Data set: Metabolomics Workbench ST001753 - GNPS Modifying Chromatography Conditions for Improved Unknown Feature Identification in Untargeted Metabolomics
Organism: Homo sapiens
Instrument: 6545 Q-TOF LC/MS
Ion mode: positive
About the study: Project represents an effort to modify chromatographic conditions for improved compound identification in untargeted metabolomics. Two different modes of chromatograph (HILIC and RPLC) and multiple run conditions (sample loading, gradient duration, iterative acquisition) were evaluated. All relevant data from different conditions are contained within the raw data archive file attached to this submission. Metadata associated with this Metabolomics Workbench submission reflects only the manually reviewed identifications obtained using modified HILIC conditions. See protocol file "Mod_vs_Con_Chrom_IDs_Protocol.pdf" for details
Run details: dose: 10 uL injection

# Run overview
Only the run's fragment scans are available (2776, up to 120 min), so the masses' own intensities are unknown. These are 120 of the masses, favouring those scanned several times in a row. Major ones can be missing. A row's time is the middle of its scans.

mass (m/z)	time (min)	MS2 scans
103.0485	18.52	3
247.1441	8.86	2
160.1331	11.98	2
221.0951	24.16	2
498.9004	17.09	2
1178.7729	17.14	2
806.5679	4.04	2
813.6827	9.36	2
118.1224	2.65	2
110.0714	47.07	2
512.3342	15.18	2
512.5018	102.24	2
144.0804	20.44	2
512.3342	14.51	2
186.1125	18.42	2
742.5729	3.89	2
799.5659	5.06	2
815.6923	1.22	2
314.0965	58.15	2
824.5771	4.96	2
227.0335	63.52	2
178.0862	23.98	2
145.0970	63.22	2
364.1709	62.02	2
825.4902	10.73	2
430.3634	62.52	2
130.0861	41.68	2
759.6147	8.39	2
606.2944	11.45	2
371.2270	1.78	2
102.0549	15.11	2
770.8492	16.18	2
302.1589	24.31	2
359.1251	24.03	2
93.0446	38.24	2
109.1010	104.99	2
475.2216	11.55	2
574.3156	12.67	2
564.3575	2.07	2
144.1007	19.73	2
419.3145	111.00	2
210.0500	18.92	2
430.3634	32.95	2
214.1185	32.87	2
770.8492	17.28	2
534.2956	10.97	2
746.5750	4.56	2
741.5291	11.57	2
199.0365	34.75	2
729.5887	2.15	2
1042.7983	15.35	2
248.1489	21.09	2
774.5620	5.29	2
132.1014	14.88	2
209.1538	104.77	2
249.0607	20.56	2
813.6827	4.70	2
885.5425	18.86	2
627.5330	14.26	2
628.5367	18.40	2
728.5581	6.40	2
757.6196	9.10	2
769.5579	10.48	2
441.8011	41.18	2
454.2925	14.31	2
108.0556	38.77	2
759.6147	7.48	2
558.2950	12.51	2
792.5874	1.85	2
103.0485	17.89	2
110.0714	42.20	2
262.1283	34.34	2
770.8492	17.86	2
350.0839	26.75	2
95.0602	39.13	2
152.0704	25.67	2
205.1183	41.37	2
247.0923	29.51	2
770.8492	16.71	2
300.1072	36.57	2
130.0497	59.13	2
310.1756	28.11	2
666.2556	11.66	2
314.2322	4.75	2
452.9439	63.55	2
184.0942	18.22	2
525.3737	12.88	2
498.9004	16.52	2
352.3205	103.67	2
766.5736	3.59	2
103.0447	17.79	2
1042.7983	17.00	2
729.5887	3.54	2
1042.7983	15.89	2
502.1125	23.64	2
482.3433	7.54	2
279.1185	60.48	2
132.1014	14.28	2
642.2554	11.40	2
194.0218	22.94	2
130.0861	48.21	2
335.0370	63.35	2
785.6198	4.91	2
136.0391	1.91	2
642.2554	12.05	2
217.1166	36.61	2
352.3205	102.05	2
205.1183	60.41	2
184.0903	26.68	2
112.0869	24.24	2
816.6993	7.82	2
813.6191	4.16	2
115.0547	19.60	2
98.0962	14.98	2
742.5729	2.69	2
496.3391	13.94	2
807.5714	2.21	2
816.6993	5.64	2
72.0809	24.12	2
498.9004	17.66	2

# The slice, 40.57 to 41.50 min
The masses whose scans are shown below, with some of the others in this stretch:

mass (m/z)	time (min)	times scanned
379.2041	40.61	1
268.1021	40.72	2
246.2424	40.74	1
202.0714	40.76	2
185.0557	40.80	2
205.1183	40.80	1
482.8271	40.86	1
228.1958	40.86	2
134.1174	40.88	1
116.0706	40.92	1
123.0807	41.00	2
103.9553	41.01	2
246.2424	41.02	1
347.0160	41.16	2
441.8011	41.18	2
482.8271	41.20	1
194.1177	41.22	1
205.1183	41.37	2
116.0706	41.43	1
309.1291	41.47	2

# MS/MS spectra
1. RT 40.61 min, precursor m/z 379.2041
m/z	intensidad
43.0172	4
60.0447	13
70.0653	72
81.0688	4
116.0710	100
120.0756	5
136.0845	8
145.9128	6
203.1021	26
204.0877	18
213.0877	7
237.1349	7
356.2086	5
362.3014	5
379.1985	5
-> Candidate ion formulas, none certain: C20H31N2O3S+, score 0.61. The first would be C20H30N2O3S as [M+H]+. If C20H31N2O3S+: assigned ions: 116.0710 C5H10NO2+, 70.0653 C4H8N+, 60.0447 C2H6NO+, 43.0172 C2H3O+. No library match.

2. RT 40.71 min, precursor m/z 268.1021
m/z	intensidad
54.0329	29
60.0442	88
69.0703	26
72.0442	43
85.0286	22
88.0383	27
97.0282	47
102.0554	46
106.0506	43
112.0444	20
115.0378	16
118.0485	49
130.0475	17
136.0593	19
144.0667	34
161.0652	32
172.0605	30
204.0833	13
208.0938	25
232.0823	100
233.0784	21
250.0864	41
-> C9H18NO8+; most likely C9H17NO8 as [M+H]+. No structure assigned.
Assigned peaks: 54.0329: C3H4N+ | 60.0442: C2H6NO+ | 69.0703: C5H9+ | 72.0442: C3H6NO+ | 85.0286: C4H5O2+ | 88.0383: C3H6NO2+ | 97.0282: C5H5O2+ | 102.0554: C4H8NO2+ | 106.0506: C3H8NO3+ | 136.0593: C4H10NO4+ | 172.0605: C7H10NO4+
Ranked candidates for C9H17NO8 [M+H]+: 0.04 5-amino-4,6,7,8,9-pentahydroxy-2-oxononanoic acid, NC(C(O)CC(=O)C(=O)O)C(O)C(O)C(O)CO | 0.04 N-(1-Deoxy-1-fructosyl)serine, O=C(O)C(CO)NCC1(O)OC(CO)C(O)C1O | 0.03 miserotoxin, O=[N+]([O-])CCCOC1OC(CO)C(O)C(O)C1O | 0.89 not listed

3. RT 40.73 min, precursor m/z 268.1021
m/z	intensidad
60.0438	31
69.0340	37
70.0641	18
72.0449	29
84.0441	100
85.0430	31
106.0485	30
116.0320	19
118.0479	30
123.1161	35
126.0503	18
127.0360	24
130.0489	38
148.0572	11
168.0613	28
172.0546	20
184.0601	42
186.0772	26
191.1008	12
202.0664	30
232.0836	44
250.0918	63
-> C9H18NO8+; most likely C9H17NO8 as [M+H]+. No structure assigned.
Assigned peaks: 60.0438: C2H6NO+ | 69.0340: C4H5O+ | 70.0641: C4H8N+ | 72.0449: C3H6NO+ | 84.0441: C4H6NO+ | 130.0489: C5H8NO3+ | 184.0601: C8H10NO4+ | 250.0918: C9H16NO7+
Ranked candidates for C9H17NO8 [M+H]+: 0.21 5-amino-4,6,7,8,9-pentahydroxy-2-oxononanoic acid, NC(C(O)CC(=O)C(=O)O)C(O)C(O)C(O)CO | 0.20 Neuraminic acid, NC1C(O)CC(O)(C(=O)O)OC1C(O)C(O)CO | 0.59 not listed

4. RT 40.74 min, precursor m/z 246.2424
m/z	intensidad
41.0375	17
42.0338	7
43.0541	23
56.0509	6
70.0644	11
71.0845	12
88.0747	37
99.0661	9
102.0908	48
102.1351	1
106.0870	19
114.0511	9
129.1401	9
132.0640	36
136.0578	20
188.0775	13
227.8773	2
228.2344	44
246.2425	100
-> Composition C14H32NO2+; not identified further.
Assigned peaks: 41.0375: C3H5+ | 42.0338: C2H4N+ | 43.0541: C3H7+ | 70.0644: C4H8N+ | 71.0845: C5H11+ | 88.0747: C4H10NO+ | 102.0908: C5H12NO+ | 106.0870: C4H12NO2+ | 246.2425: C14H32NO2+ (precursor)

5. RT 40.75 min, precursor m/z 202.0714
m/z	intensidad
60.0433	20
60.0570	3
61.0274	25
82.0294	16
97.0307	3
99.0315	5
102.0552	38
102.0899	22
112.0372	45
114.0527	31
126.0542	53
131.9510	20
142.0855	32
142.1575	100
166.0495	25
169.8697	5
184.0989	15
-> Neutral losses: 2 H2O to 166.0495. Small ions: 102.0552 C4H8NO2+. No confident formula. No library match.

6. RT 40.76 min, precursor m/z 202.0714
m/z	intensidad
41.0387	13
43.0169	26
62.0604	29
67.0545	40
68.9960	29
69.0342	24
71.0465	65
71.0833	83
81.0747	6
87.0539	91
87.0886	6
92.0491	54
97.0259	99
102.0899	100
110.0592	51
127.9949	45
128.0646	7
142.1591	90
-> Small ions: 92.0491 C6H6N+, 67.0545 C5H7+, 62.0604 C2H8NO+, 41.0387 C3H5+. No confident formula. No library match.

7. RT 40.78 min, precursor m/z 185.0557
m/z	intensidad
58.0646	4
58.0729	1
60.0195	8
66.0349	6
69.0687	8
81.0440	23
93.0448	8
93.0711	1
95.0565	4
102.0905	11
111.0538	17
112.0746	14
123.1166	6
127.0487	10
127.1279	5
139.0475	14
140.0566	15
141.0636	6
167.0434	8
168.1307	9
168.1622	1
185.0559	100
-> C7H9N2O4+; most likely C7H8N2O4 as [M+H]+. No structure assigned.

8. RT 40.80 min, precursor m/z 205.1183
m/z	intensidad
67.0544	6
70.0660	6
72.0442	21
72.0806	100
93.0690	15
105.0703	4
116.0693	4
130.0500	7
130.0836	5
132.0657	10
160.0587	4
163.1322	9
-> C8H17N2O4+; most likely C8H16N2O4 as [M+H]+. No structure assigned. Class: Carboxylic acids and derivatives.
Assigned peaks: 67.0544: C5H7+ | 70.0660: C4H8N+ | 72.0442: C3H6NO+ | 72.0806: C4H10N+ | 93.0690: C7H9+ | 130.0500: C5H8NO3+ | 132.0657: C5H10NO3+
Ranked candidates for C8H16N2O4 [M+H]+: 0.14 2-[carboxymethyl-[2-(dimethylamino)ethyl]amino]acetic acid, CN(C)CCN(CC(=O)O)CC(=O)O | 0.86 not listed

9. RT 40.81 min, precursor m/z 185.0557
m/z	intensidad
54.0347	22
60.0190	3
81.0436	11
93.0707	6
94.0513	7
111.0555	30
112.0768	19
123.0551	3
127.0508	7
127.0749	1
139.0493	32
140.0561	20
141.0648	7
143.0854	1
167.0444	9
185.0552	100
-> C7H9N2O4+; most likely C7H8N2O4 as [M+H]+. No structure assigned.
Assigned peaks: 54.0347: C3H4N+ | 81.0436: C4H5N2+ | 111.0555: C5H7N2O+ | 123.0551: C6H7N2O+ | 127.0508: C5H7N2O2+ | 139.0493: C6H7N2O2+ | 141.0648: C6H9N2O2+ | 167.0444: C7H7N2O3+ | 185.0552: C7H9N2O4+ (precursor)

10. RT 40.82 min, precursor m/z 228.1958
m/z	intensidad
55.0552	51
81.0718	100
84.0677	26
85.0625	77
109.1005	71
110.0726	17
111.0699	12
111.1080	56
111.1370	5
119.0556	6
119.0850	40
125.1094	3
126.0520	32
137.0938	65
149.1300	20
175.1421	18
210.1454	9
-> Composition C13H26NO2+; not identified further. Much of the strong signal is not assigned to this ion.

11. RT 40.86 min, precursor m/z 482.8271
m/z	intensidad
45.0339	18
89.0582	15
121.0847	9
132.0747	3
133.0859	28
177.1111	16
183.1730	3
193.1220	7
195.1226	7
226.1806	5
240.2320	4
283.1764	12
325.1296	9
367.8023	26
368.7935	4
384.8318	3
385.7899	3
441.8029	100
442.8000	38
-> Reads as inorganic or metal-containing ion.

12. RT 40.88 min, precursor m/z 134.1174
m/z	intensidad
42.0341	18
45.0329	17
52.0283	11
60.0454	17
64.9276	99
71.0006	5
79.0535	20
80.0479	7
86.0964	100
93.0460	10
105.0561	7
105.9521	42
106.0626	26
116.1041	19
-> Best ion formula, uncertain: C6H16NO2+. This spectrum alone may not be enough to confirm it. Much of the strong signal is not assigned to this ion.

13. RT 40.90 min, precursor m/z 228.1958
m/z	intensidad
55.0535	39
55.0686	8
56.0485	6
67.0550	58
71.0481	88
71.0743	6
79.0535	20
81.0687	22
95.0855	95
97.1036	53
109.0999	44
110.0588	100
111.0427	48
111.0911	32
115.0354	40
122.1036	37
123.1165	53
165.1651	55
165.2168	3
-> Best ion formula, uncertain: C13H26NO2+.

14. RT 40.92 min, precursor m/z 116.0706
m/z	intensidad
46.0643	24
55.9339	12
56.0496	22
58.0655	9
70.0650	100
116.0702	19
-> Tentatively Proline, O=C(O)C1CCCN1 (C5H9NO2, [M+H]+).
Assigned peaks: 46.0643: C2H8N+ | 56.0496: C3H6N+ | 58.0655: C3H8N+ | 70.0650: C4H8N+ | 116.0702: C5H10NO2+ (precursor)
Ranked candidates for C5H9NO2 [M+H]+: 0.68 Proline, O=C(O)C1CCCN1 | 0.32 not listed

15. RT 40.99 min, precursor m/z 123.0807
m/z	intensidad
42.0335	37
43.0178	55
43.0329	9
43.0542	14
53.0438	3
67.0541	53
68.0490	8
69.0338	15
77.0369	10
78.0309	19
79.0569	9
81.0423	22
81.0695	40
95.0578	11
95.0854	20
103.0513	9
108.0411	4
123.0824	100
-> Neutral losses: CO to 95.0854, C2H2O to 81.0695. Small ions: 95.0854 C7H11+, 81.0695 C6H9+, 69.0338 C4H5O+, 67.0541 C5H7+, 43.0542 C3H7+, 43.0178 C2H3O+. No confident formula. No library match.

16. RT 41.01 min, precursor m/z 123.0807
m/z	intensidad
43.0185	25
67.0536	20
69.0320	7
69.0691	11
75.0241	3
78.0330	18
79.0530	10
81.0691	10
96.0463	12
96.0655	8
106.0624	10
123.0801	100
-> Neutral losses: C2H2O to 81.0691. Small ions: 81.0691 C6H9+, 67.0536 C5H7+. No confident formula. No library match.

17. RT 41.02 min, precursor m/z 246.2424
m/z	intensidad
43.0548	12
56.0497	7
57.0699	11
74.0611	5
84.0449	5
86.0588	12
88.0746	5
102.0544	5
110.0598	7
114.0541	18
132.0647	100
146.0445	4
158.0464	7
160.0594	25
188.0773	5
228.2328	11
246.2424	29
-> Composition C14H32NO2+; not identified further. Much of the strong signal is not assigned to this ion.

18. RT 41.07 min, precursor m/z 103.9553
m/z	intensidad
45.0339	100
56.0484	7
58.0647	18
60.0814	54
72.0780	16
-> No confident formula. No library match.

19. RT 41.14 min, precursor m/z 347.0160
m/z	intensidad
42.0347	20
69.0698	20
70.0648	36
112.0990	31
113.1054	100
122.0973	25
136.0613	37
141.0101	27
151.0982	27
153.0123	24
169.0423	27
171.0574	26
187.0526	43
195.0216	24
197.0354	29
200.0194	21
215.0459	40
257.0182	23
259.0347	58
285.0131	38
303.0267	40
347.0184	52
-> Neutral losses: CO2 to 303.0267. Small ions: 136.0613 C5H6N5+, 70.0648 C4H8N+, 69.0698 C5H9+. Commonly read as 136.0613 (protonated adenine), 70.0648 (proline immonium), though other structures fit. No confident formula. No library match.

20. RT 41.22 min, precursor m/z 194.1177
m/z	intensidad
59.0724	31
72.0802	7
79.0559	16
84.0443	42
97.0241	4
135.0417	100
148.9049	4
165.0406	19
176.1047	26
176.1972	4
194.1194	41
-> C11H16NO2+; most likely C11H15NO2 as [M+H]+. No structure assigned.

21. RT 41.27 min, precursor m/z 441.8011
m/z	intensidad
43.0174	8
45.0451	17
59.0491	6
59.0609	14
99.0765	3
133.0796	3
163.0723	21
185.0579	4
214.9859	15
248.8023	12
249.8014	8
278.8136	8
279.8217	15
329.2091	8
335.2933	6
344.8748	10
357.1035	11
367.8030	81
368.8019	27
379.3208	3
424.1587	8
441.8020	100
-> Small ions: 59.0609 C2H7N2+, 59.0491 C3H7O+, 43.0174 C2H3O+. No confident formula. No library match.

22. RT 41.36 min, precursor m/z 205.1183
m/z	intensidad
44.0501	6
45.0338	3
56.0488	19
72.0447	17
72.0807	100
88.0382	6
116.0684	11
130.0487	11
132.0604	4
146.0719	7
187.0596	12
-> C8H17N2O4+; most likely C8H16N2O4 as [M+H]+. No structure assigned.
Assigned peaks: 44.0501: C2H6N+ | 56.0488: C3H6N+ | 72.0447: C3H6NO+ | 72.0807: C4H10N+ | 88.0382: C3H6NO2+ | 130.0487: C5H8NO3+

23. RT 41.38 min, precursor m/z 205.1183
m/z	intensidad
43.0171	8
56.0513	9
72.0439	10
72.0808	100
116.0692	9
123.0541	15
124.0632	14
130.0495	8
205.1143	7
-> C8H17N2O4+; most likely C8H16N2O4 as [M+H]+. No structure assigned.
Assigned peaks: 43.0171: C2H3O+ | 72.0439: C3H6NO+ | 72.0808: C4H10N+ | 123.0541: C6H7N2O+ | 124.0632: C6H8N2O+• | 130.0495: C5H8NO3+

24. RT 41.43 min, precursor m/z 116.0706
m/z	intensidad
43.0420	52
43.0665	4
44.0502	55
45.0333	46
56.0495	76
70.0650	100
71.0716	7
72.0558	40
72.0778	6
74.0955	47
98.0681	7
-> Best ion formula, uncertain: C5H10NO2+. May be an in-source fragment.
Assigned peaks: 44.0502: C2H6N+ | 45.0333: C2H5O+ | 56.0495: C3H6N+ | 70.0650: C4H8N+

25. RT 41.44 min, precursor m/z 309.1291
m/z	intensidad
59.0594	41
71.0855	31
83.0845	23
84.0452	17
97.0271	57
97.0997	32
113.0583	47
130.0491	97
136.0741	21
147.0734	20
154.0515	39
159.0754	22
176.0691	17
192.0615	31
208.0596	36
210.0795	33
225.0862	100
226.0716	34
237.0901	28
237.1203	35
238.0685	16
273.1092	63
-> Best ion formula, uncertain: C11H21N2O8+. This scan alone may not settle the call.
Assigned peaks: 59.0594: C2H7N2+ | 71.0855: C5H11+ | 83.0845: C6H11+ | 84.0452: C4H6NO+ | 130.0491: C5H8NO3+ | 154.0515: C10H6N2+• | 159.0754: C6H11N2O3+ | 208.0596: C10H10NO4+ | 225.0862: C10H13N2O4+ | 226.0716: C10H12NO5+

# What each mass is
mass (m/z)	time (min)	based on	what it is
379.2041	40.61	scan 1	unknown
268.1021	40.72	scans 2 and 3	probably C9H17NO8 [M+H]+
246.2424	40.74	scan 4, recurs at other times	C14H32NO2+ (perhaps background, or a peak's tail)
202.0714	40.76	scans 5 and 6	unknown
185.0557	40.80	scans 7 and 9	probably C7H8N2O4 [M+H]+
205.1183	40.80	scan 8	probably C8H16N2O4 [M+H]+
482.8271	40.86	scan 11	probably an inorganic or metal-containing ion
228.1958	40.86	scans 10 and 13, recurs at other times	probably C13H26NO2+ (the spectrum may be mixed) (perhaps background, or a peak's tail)
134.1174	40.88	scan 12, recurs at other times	tentatively C6H16NO2+ (the spectrum may be mixed) (perhaps background, or a peak's tail)
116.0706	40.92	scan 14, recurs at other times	tentatively Proline, C5H9NO2 [M+H]+ (perhaps background, or a peak's tail)
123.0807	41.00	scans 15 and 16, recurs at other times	unknown (perhaps background, or a peak's tail)
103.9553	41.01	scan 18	unknown
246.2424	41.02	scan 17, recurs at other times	probably C14H32NO2+ (the spectrum may be mixed) (perhaps background, or a peak's tail)
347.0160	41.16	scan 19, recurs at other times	unknown (perhaps background, or a peak's tail)
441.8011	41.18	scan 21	unknown
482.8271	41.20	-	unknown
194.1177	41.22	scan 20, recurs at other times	probably C11H15NO2 [M+H]+ (perhaps background, or a peak's tail)
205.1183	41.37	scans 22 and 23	probably C8H16N2O4 [M+H]+
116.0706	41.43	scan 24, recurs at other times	tentatively C5H10NO2+ (perhaps background, or a peak's tail)
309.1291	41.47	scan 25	tentatively C11H21N2O8+